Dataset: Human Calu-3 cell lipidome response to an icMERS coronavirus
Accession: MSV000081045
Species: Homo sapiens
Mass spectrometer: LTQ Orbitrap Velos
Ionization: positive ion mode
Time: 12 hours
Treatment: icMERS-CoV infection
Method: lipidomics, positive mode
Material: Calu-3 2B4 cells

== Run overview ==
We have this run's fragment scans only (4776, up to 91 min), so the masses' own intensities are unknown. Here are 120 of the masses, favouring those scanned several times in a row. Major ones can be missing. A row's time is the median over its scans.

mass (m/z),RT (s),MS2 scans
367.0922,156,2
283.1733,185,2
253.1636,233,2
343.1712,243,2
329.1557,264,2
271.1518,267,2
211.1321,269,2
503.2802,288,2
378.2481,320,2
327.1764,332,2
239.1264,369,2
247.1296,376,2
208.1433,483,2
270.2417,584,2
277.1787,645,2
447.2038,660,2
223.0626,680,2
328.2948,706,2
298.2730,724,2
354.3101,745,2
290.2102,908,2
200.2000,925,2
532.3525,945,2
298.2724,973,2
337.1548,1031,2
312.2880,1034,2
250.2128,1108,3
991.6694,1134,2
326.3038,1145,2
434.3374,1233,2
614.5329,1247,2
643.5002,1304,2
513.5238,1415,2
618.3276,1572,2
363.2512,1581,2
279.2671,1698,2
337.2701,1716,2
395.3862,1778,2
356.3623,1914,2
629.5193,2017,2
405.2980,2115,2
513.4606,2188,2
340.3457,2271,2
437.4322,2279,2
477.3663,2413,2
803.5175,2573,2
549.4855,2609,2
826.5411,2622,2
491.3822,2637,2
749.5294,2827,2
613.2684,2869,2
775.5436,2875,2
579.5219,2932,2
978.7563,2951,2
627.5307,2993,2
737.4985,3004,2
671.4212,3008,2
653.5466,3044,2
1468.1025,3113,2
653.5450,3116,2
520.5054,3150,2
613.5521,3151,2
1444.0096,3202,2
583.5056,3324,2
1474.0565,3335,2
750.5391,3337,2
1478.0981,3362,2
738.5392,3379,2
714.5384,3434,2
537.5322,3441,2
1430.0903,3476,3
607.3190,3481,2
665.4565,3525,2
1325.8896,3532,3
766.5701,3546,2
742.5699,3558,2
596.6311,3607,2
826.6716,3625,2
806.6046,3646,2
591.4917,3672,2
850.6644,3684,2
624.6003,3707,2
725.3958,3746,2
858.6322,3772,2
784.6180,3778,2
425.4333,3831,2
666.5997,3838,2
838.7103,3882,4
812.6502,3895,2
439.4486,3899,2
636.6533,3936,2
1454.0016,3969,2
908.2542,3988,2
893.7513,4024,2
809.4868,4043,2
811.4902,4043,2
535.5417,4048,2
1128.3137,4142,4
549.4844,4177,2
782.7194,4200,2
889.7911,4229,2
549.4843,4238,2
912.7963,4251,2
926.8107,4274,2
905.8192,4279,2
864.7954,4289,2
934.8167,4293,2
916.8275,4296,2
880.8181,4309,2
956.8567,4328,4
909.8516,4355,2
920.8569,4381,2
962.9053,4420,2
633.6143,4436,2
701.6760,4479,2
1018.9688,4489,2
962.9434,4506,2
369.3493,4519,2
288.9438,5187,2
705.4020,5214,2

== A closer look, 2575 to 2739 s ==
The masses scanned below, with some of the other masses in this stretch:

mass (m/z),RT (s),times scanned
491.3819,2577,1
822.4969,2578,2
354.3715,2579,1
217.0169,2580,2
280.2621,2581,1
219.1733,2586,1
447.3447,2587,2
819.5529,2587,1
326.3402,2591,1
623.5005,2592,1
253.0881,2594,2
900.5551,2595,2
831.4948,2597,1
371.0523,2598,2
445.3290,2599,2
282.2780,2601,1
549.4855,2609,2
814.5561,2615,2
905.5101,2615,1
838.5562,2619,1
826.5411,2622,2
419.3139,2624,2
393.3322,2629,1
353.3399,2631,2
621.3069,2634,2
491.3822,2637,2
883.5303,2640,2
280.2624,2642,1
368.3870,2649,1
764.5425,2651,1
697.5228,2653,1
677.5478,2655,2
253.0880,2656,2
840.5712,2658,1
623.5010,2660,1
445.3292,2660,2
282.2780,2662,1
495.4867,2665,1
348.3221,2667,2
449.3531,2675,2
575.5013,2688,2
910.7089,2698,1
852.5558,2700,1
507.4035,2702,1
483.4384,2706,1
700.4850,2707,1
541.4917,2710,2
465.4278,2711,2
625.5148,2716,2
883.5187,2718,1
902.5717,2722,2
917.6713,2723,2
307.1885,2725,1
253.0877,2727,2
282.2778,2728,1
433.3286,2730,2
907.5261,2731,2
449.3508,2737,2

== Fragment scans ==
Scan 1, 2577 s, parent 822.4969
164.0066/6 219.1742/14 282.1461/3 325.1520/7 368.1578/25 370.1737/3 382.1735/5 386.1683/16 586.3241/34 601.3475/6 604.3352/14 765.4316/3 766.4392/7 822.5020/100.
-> Ion C48H69N3NaO7+, likely [M+Na]+ of C48H69N3O7; structure open.
Possible structures for C48H69N3O7 [M+Na]+ (probability):
0.07 CC(C)(C)c1cc(Cn2c(=O)n(Cc3cc(C(C)(C)C)c(O)c(C(C)(C)C)c3)c(=O)n(Cc3cc(C(C)(C)C)c(O)c(C(C)(C)CO)c3)c2=O)cc(C(C)(C)C)c1O (in silico)
0.04 CC(C)(C)c1cc(Cn2c(=O)n(Cc3cc(C(C)(C)C)c(O)c(C(C)(C)C)c3)c(=O)n(C(O)c3cc(C(C)(C)C)c(O)c(C(C)(C)C)c3)c2=O)cc(C(C)(C)C)c1O (in silico)
0.04 CC(C)(C)c1cc(Cn2c(=O)n(Cc3cc(C(C)(C)C)c(O)c(C(C)(C)C)c3)c(=O)n(Cc3cc(C(C)(C)C)c(O)c(C(C)(C)C)c3O)c2=O)cc(C(C)(C)C)c1O (in silico)
0.85 none of these
Peak assignments:
164.0066 = C4H3N3NaO3+
219.1742 = C15H23O+
282.1461 = C16H21NNaO2+
325.1520 = C17H22N2NaO3+
368.1578 = C18H23N3NaO4+
370.1737 = C18H25N3NaO4+
382.1735 = C19H25N3NaO4+
386.1683 = C18H25N3NaO5+
601.3475 = C36H50NaO6+
766.4392 = C44H61N3NaO7+ loss of C4H8
822.5020 = C48H69N3NaO7+ precursor

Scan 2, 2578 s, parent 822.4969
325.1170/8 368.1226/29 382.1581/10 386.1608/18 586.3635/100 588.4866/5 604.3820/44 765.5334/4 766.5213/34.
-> Ion C48H69N3NaO7+, likely [M+Na]+ of C48H69N3O7; structure open. This scan alone may not settle the call.
Possible structures for C48H69N3O7 [M+Na]+ (probability):
0.05 CC(C)(C)c1cc(Cn2c(=O)n(Cc3cc(C(C)(C)C)c(O)c(C(C)(C)C)c3)c(=O)n(Cc3cc(C(C)(C)C)c(O)c(C(C)(C)CO)c3)c2=O)cc(C(C)(C)C)c1O (in silico)
0.03 CC(C)(C)c1cc(Cn2c(=O)n(Cc3cc(C(C)(C)C)c(O)c(C(C)(C)C)c3)c(=O)n(C(O)c3cc(C(C)(C)C)c(O)c(C(C)(C)C)c3)c2=O)cc(C(C)(C)C)c1O (in silico)
0.03 CC(C)(C)c1cc(Cn2c(=O)n(Cc3cc(C(C)(C)C)c(O)c(C(C)(C)C)c3)c(=O)n(Cc3cc(C(C)(C)C)c(O)c(C(C)(C)C)c3O)c2=O)cc(C(C)(C)C)c1O (in silico)
0.89 none of these
Peak assignments:
604.3820 = C35H53N2NaO5+•

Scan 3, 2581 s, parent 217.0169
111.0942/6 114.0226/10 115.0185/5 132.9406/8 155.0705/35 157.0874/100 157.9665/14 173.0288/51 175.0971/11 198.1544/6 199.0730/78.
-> Precursor loses CO2 to 173.0288. Formula: undetermined. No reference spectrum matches.

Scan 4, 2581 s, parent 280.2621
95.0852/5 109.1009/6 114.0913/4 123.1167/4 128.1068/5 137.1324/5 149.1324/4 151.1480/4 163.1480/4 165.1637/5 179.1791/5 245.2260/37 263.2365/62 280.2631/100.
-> Ion formula C18H34NO+; adduct and structure open.
Peak assignments:
95.0852 = C7H11+
109.1009 = C8H13+
114.0913 = C6H12NO+
123.1167 = C9H15+
128.1068 = C7H14NO+
137.1324 = C10H17+
149.1324 = C11H17+
151.1480 = C11H19+
163.1480 = C12H19+
165.1637 = C12H21+
179.1791 = C13H23+
245.2260 = C18H29+ loss of H2O + NH3
263.2365 = C18H31O+ loss of NH3
280.2631 = C18H34NO+ precursor

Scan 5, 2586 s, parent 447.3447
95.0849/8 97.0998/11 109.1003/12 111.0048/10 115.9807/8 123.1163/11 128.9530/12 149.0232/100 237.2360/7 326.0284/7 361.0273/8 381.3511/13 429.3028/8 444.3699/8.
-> Ion C28H47O4+, likely [M+H]+ of C28H46O4; structure open.
Possible structures for C28H46O4 [M+H]+ (probability):
0.10 Didecyl phthalate, CCCCCCCCCCOC(=O)c1ccccc1C(=O)OCCCCCCCCCC
0.06 bis(2-propylheptyl) benzene-1,2-dicarboxylate, CCCCCC(CCC)COC(=O)c1ccccc1C(=O)OCC(CCC)CCCCC
0.84 none of these
Peak assignments:
95.0849 = C7H11+
109.1003 = C8H13+
123.1163 = C9H15+
149.0232 = C8H5O3+

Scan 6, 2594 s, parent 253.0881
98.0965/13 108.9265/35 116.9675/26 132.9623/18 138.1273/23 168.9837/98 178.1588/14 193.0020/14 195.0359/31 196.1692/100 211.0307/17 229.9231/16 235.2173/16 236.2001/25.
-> Formula: undetermined. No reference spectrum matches.

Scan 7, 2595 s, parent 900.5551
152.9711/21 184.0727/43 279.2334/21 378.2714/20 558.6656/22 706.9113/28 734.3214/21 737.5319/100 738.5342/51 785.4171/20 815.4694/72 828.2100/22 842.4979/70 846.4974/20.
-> Best ion formula, uncertain: C47H83NO13P+.

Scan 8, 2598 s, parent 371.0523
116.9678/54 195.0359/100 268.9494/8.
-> Likely metal adduct ion.

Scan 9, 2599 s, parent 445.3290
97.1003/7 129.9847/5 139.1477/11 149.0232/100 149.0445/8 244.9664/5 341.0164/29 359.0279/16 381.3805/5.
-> Ion C28H45O4+, likely [M+H]+ of C28H44O4; structure open.
Possible structures for C28H44O4 [M+H]+ (probability):
0.11 CCCCCCC=CCCOC(=O)c1ccccc1C(=O)OCCCCCCCCCC (in silico)
0.89 none of these
Peak assignments:
97.1003 = C7H13+
139.1477 = C10H19+
149.0232 = C8H5O3+

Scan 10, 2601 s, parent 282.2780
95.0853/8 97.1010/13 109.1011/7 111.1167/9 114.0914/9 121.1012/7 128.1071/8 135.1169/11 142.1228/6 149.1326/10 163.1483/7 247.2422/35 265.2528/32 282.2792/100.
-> FA 18:1 amide, C18H35NO, [M+H]+ (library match). The chain is known only by its carbons and double bonds.
Peak assignments:
95.0853 = C7H11+
97.1010 = C7H13+
109.1011 = C8H13+
111.1167 = C8H15+
114.0914 = C6H12NO+
121.1012 = C9H13+
128.1071 = C7H14NO+
135.1169 = C10H15+
142.1228 = C8H16NO+
149.1326 = C11H17+
247.2422 = C18H31+ loss of H2O + NH3
265.2528 = C18H33O+ loss of NH3
282.2792 = C18H36NO+ precursor

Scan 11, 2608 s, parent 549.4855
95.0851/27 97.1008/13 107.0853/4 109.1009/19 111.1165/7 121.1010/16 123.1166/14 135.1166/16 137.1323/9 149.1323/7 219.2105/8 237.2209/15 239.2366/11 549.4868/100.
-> Ion C35H65O4+, likely [M+H-H2O]+ of C35H66O5; structure open. Likely class: Glycerolipids.
Peak assignments:
95.0851 = C7H11+
97.1008 = C7H13+
107.0853 = C8H11+
109.1009 = C8H13+
111.1165 = C8H15+
121.1010 = C9H13+
123.1166 = C9H15+
135.1166 = C10H15+
137.1323 = C10H17+
149.1323 = C11H17+
219.2105 = C16H27+
237.2209 = C16H29O+
239.2366 = C16H31O+
549.4868 = C35H65O4+ precursor

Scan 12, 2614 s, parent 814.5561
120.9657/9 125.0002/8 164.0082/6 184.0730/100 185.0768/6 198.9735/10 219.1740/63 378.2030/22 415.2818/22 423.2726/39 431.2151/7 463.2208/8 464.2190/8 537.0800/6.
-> Best ion formula, uncertain: C44H81NO10P+.
Possible structures (probability):
0.04 p-isopgf2-pc, CCCCCCCCCCCCCCCC(=O)OCC(COP(=O)([O-])OCC[N+](C)(C)C)OC(=O)CCCC=CCC1C(O)CC(O)C1C=CC(O)CCCCC as [M+H-H2O]+
0.04 CCCCCCCCCCCCCCC=COCC(COP(=O)([O-])OCC[N+](C)(C)C)OC(=O)CCCC=CCC1C(O)CC(=O)C1C=CC(O)CCCCC as [M+H]+
0.03 CCCCCCCCCCCCCCC=COCC(COP(=O)([O-])OCC[N+](C)(C)C)OC(=O)CCCC=CCC1C(=O)CC(O)C1C=CC(O)CCCCC as [M+H]+
0.89 none of these
Peak assignments:
125.0002 = C2H6O4P+
184.0730 = C5H15NO4P+
219.1740 = C15H23O+
378.2030 = C17H33NO6P+
423.2726 = C24H39O6+

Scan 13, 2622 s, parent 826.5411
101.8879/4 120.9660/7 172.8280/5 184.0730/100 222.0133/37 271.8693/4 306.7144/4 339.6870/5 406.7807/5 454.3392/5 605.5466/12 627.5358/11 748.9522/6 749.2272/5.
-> Best ion formula, uncertain: C41H81NO13P+. This ion alone may not settle the call.
Peak assignments:
184.0730 = C5H15NO4P+

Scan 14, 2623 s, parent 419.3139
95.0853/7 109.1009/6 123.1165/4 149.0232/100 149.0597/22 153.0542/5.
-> Ion C26H43O4+, likely [M+H]+ of C26H42O4; structure open.
Possible structures for C26H42O4 [M+H]+ (probability):
0.24 Diisononyl phthalate, CC(C)CCCCCCOC(=O)c1ccccc1C(=O)OCCCCCCC(C)C
0.07 2-(16-methylheptadecoxycarbonyl)benzoic acid, CC(C)CCCCCCCCCCCCCCCOC(=O)c1ccccc1C(=O)O
0.06 2-octadecoxycarbonylbenzoic acid, CCCCCCCCCCCCCCCCCCOC(=O)c1ccccc1C(=O)O
0.04 Octyl decyl phthalate, CCCCCCCCCCOC(=O)c1ccccc1C(=O)OCCCCCCCC
0.03 bis(2,3-dimethylheptan-2-yl) benzene-1,2-dicarboxylate, CCCCC(C)C(C)(C)OC(=O)c1ccccc1C(=O)OC(C)(C)C(C)CCCC
0.56 none of these
Peak assignments:
95.0853 = C7H11+
109.1009 = C8H13+
123.1165 = C9H15+
149.0232 = C8H5O3+
149.0597 = C9H9O2+
153.0542 = C8H9O3+

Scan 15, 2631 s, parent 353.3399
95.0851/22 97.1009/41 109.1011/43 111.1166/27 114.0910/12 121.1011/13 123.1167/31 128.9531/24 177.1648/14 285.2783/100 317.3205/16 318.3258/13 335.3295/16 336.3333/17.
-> Ion C23H45O2+, likely [M+H]+ of C23H44O2; structure open.
Peak assignments:
95.0851 = C7H11+
97.1009 = C7H13+
109.1011 = C8H13+
111.1166 = C8H15+
121.1011 = C9H13+
123.1167 = C9H15+
285.2783 = C18H37O2+ loss of C5H8
317.3205 = C23H41+ loss of 2 H2O
335.3295 = C23H43O+ loss of H2O

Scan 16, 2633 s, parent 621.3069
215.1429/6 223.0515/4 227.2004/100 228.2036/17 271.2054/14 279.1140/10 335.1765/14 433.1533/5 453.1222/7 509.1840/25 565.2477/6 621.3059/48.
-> Best ion formula, uncertain: C33H51O7P2+. This spectrum alone may not be enough to confirm it.
Peak assignments:
215.1429 = C15H19O+
223.0515 = C11H12O3P+
227.2004 = C14H27O2+
271.2054 = C19H27O+
279.1140 = C15H20O3P+
335.1765 = C19H28O3P+
433.1533 = C19H31O7P2+
453.1222 = C21H27O7P2+
509.1840 = C25H35O7P2+
565.2477 = C29H43O7P2+ loss of C4H8
621.3059 = C33H51O7P2+ precursor

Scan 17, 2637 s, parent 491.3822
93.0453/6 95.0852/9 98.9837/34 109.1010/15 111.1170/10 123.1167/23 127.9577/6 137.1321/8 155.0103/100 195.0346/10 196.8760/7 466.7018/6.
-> Best ion formula, uncertain: C29H51N2O4+. This scan alone may not settle the call.

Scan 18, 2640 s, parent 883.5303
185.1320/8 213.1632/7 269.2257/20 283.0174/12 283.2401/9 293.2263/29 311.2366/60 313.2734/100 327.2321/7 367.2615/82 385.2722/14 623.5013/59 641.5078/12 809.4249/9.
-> Lipid PI 38:6 (C47H79O13P, [M+H]+); chains and positions are not fixed.
Peak assignments:
185.1320 = C14H17+
213.1632 = C16H21+
269.2257 = C20H29+
293.2263 = C22H29+
311.2366 = C22H31O+
313.2734 = C19H37O3+
327.2321 = C22H31O2+

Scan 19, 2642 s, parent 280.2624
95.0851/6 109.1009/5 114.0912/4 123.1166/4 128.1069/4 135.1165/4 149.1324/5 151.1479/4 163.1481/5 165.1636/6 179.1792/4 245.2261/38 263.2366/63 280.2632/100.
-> Ion formula C18H34NO+; adduct and structure open.
Peak assignments:
95.0851 = C7H11+
109.1009 = C8H13+
114.0912 = C6H12NO+
123.1166 = C9H15+
128.1069 = C7H14NO+
135.1165 = C10H15+
149.1324 = C11H17+
151.1479 = C11H19+
163.1481 = C12H19+
165.1636 = C12H21+
179.1792 = C13H23+
245.2261 = C18H29+ loss of H2O + NH3
263.2366 = C18H31O+ loss of NH3
280.2632 = C18H34NO+ precursor

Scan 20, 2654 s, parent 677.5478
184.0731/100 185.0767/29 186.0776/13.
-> Likely inorganic or metal-containing ion. This scan alone may not settle the call.

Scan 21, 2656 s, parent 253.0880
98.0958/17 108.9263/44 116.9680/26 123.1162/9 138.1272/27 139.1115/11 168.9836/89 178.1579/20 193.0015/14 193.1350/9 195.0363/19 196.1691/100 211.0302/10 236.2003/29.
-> Fragments with one fitting formula: 139.1115 C9H15O+, 123.1162 C9H15+. Formula: undetermined. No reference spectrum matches.

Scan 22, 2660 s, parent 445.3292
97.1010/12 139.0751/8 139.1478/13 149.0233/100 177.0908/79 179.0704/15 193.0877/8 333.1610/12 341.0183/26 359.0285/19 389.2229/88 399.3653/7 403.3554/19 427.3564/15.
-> Best ion formula, uncertain: C28H45O4+. This scan alone may not settle the call.
Peak assignments:
97.1010 = C7H13+
139.0751 = C8H11O2+
139.1478 = C10H19+
149.0233 = C8H5O3+
177.0908 = C11H13O2+
179.0704 = C10H11O3+

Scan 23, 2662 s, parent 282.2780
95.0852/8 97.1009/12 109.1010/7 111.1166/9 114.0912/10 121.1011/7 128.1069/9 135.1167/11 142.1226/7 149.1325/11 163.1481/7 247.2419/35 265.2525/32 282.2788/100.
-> [M+H]+ of FA 18:1 amide, C18H35NO; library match, given at the level the spectrum supports.
Peak assignments:
95.0852 = C7H11+
97.1009 = C7H13+
109.1010 = C8H13+
111.1166 = C8H15+
114.0912 = C6H12NO+
121.1011 = C9H13+
128.1069 = C7H14NO+
135.1167 = C10H15+
142.1226 = C8H16NO+
149.1325 = C11H17+
247.2419 = C18H31+ loss of H2O + NH3
265.2525 = C18H33O+ loss of NH3
282.2788 = C18H36NO+ precursor

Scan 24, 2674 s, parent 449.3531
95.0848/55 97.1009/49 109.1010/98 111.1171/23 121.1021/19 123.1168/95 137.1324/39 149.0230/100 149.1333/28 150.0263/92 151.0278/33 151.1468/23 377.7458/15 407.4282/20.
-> Fragments with one fitting formula: 137.1324 C10H17+, 123.1168 C9H15+, 111.1171 C8H15+, 109.1010 C8H13+, 97.1009 C7H13+, 95.0848 C7H11+. Formula: undetermined. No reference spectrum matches.

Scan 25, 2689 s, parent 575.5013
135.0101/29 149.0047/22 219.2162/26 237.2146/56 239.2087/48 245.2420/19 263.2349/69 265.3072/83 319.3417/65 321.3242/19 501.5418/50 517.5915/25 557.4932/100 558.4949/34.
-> Best ion formula, uncertain: C37H67O4+.

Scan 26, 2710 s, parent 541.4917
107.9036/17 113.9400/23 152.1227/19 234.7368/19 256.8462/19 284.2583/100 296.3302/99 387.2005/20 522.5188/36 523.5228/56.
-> Best ion formula, uncertain: C32H65N2O4+.

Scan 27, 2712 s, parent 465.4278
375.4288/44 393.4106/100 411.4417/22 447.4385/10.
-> Best ion formula, uncertain: C30H57O3+. This ion alone may not settle the call.

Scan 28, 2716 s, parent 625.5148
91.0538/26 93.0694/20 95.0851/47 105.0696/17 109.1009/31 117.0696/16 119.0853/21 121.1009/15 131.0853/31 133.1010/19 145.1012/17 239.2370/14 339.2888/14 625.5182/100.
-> Ion C41H69O4+, likely [M+H-H2O]+ of C41H70O5; structure open. Likely class: Glycerolipids.
Peak assignments:
91.0538 = C7H7+
93.0694 = C7H9+
95.0851 = C7H11+
105.0696 = C8H9+
109.1009 = C8H13+
117.0696 = C9H9+
119.0853 = C9H11+
121.1009 = C9H13+
131.0853 = C10H11+
133.1010 = C10H13+
145.1012 = C11H13+
239.2370 = C16H31O+
339.2888 = C21H39O3+
625.5182 = C41H69O4+ precursor

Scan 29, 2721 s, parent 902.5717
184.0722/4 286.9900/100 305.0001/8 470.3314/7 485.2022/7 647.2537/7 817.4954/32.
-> A weak lead: PI 38:5, C47H81O13P, [M+NH4]+. This ion alone may not settle the call.
Peak assignments:
184.0722 = C5H15NO4P+
470.3314 = C22H48NO9+

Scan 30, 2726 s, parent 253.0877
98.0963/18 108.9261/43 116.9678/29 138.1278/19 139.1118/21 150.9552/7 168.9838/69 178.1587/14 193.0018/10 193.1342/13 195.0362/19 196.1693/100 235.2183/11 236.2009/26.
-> Fragments with one fitting formula: 139.1118 C9H15O+. Formula: undetermined. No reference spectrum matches.

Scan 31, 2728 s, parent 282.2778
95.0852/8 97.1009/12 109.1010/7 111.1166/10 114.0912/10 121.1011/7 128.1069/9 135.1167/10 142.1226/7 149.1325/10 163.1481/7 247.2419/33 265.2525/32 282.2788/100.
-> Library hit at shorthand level: FA 18:1 amide | C18H35NO | [M+H]+.
Peak assignments:
95.0852 = C7H11+
97.1009 = C7H13+
109.1010 = C8H13+
111.1166 = C8H15+
114.0912 = C6H12NO+
121.1011 = C9H13+
128.1069 = C7H14NO+
135.1167 = C10H15+
142.1226 = C8H16NO+
149.1325 = C11H17+
247.2419 = C18H31+ loss of H2O + NH3
265.2525 = C18H33O+ loss of NH3
282.2788 = C18H36NO+ precursor

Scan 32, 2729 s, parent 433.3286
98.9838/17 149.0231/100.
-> Best ion formula, uncertain: C27H45O4+.
Possible structures for C27H44O4 [M+H]+ (probability):
0.16 2-O-decyl 1-O-nonyl benzene-1,2-dicarboxylate, CCCCCCCCCCOC(=O)c1ccccc1C(=O)OCCCCCCCCC
0.84 none of these
Peak assignments:
149.0231 = C8H5O3+

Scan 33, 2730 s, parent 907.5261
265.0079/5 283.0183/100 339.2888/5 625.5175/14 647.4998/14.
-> Ion C47H81NaO13P+, likely [M+Na]+ of C47H81O13P; structure open.
Peak assignments:
265.0079 = C6H11NaO8P+
283.0183 = C6H13NaO9P+
339.2888 = C21H39O3+

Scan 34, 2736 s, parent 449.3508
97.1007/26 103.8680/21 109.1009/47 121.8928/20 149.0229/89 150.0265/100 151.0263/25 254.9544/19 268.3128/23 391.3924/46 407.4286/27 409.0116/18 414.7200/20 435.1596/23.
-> Fragments with one fitting formula: 109.1009 C8H13+, 97.1007 C7H13+. Formula: undetermined. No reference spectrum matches.

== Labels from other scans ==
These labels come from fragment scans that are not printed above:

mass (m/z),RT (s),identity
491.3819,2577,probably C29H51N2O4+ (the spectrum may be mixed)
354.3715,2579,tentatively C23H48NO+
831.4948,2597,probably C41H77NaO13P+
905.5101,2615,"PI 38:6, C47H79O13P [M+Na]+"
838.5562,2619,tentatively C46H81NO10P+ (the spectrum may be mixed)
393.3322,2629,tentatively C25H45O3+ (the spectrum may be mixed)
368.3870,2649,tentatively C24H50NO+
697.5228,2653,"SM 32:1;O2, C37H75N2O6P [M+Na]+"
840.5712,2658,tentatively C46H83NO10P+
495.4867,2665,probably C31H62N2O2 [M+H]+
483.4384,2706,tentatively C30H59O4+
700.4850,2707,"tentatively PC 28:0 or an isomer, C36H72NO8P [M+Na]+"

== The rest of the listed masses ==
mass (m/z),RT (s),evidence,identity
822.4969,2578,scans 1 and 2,probably C48H69N3O7 [M+Na]+
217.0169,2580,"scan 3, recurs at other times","not assigned (perhaps background, or a peak's tail)"
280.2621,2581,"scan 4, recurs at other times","C18H34NO+ (perhaps background, or a peak's tail)"
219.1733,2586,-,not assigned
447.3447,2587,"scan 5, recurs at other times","probably C28H46O4 [M+H]+ (perhaps background, or a peak's tail)"
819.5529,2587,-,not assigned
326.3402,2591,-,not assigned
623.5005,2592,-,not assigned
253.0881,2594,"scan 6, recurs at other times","not assigned (perhaps background, or a peak's tail)"
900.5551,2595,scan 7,tentatively C47H83NO13P+
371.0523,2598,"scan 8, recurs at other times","probably a metal adduct ion (perhaps background, or a peak's tail)"
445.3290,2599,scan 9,probably C28H44O4 [M+H]+
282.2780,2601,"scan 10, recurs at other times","putatively FA 18:1 amide, C18H35NO [M+H]+, usually a lab contaminant (perhaps background, or a peak's tail)"
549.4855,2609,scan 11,probably C35H66O5 [M+H-H2O]+
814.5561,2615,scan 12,tentatively C44H81NO10P+
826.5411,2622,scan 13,tentatively C41H81NO13P+
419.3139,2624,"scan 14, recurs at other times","probably C26H42O4 [M+H]+ (perhaps background, or a peak's tail)"
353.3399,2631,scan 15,probably C23H44O2 [M+H]+
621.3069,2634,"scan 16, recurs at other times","tentatively C33H51O7P2+ (perhaps background, or a peak's tail)"
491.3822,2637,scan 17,tentatively C29H51N2O4+
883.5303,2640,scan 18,"PI 38:6, C47H79O13P [M+H]+"
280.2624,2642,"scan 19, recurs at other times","C18H34NO+ (perhaps background, or a peak's tail)"
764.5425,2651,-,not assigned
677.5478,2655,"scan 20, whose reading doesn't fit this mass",not assigned
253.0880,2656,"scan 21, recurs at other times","not assigned (perhaps background, or a peak's tail)"
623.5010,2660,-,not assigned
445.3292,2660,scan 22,tentatively C28H45O4+
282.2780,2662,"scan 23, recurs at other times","putatively FA 18:1 amide, C18H35NO [M+H]+, usually a lab contaminant (perhaps background, or a peak's tail)"
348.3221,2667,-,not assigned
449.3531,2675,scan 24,not assigned
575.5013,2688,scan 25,tentatively C37H67O4+
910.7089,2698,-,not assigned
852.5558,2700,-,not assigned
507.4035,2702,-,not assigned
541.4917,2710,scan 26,tentatively C32H65N2O4+
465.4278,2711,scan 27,tentatively C30H57O3+
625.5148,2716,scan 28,probably C41H70O5 [M+H-H2O]+
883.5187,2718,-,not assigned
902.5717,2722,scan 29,"tentatively PI 38:5, C47H81O13P [M+NH4]+"
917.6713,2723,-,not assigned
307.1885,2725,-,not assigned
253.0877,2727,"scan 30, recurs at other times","not assigned (perhaps background, or a peak's tail)"
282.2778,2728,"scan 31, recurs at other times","putatively FA 18:1 amide, C18H35NO [M+H]+, usually a lab contaminant (perhaps background, or a peak's tail)"
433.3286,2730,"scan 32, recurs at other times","tentatively C27H45O4+ (perhaps background, or a peak's tail)"
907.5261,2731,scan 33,probably C47H81O13P [M+Na]+
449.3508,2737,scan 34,not assigned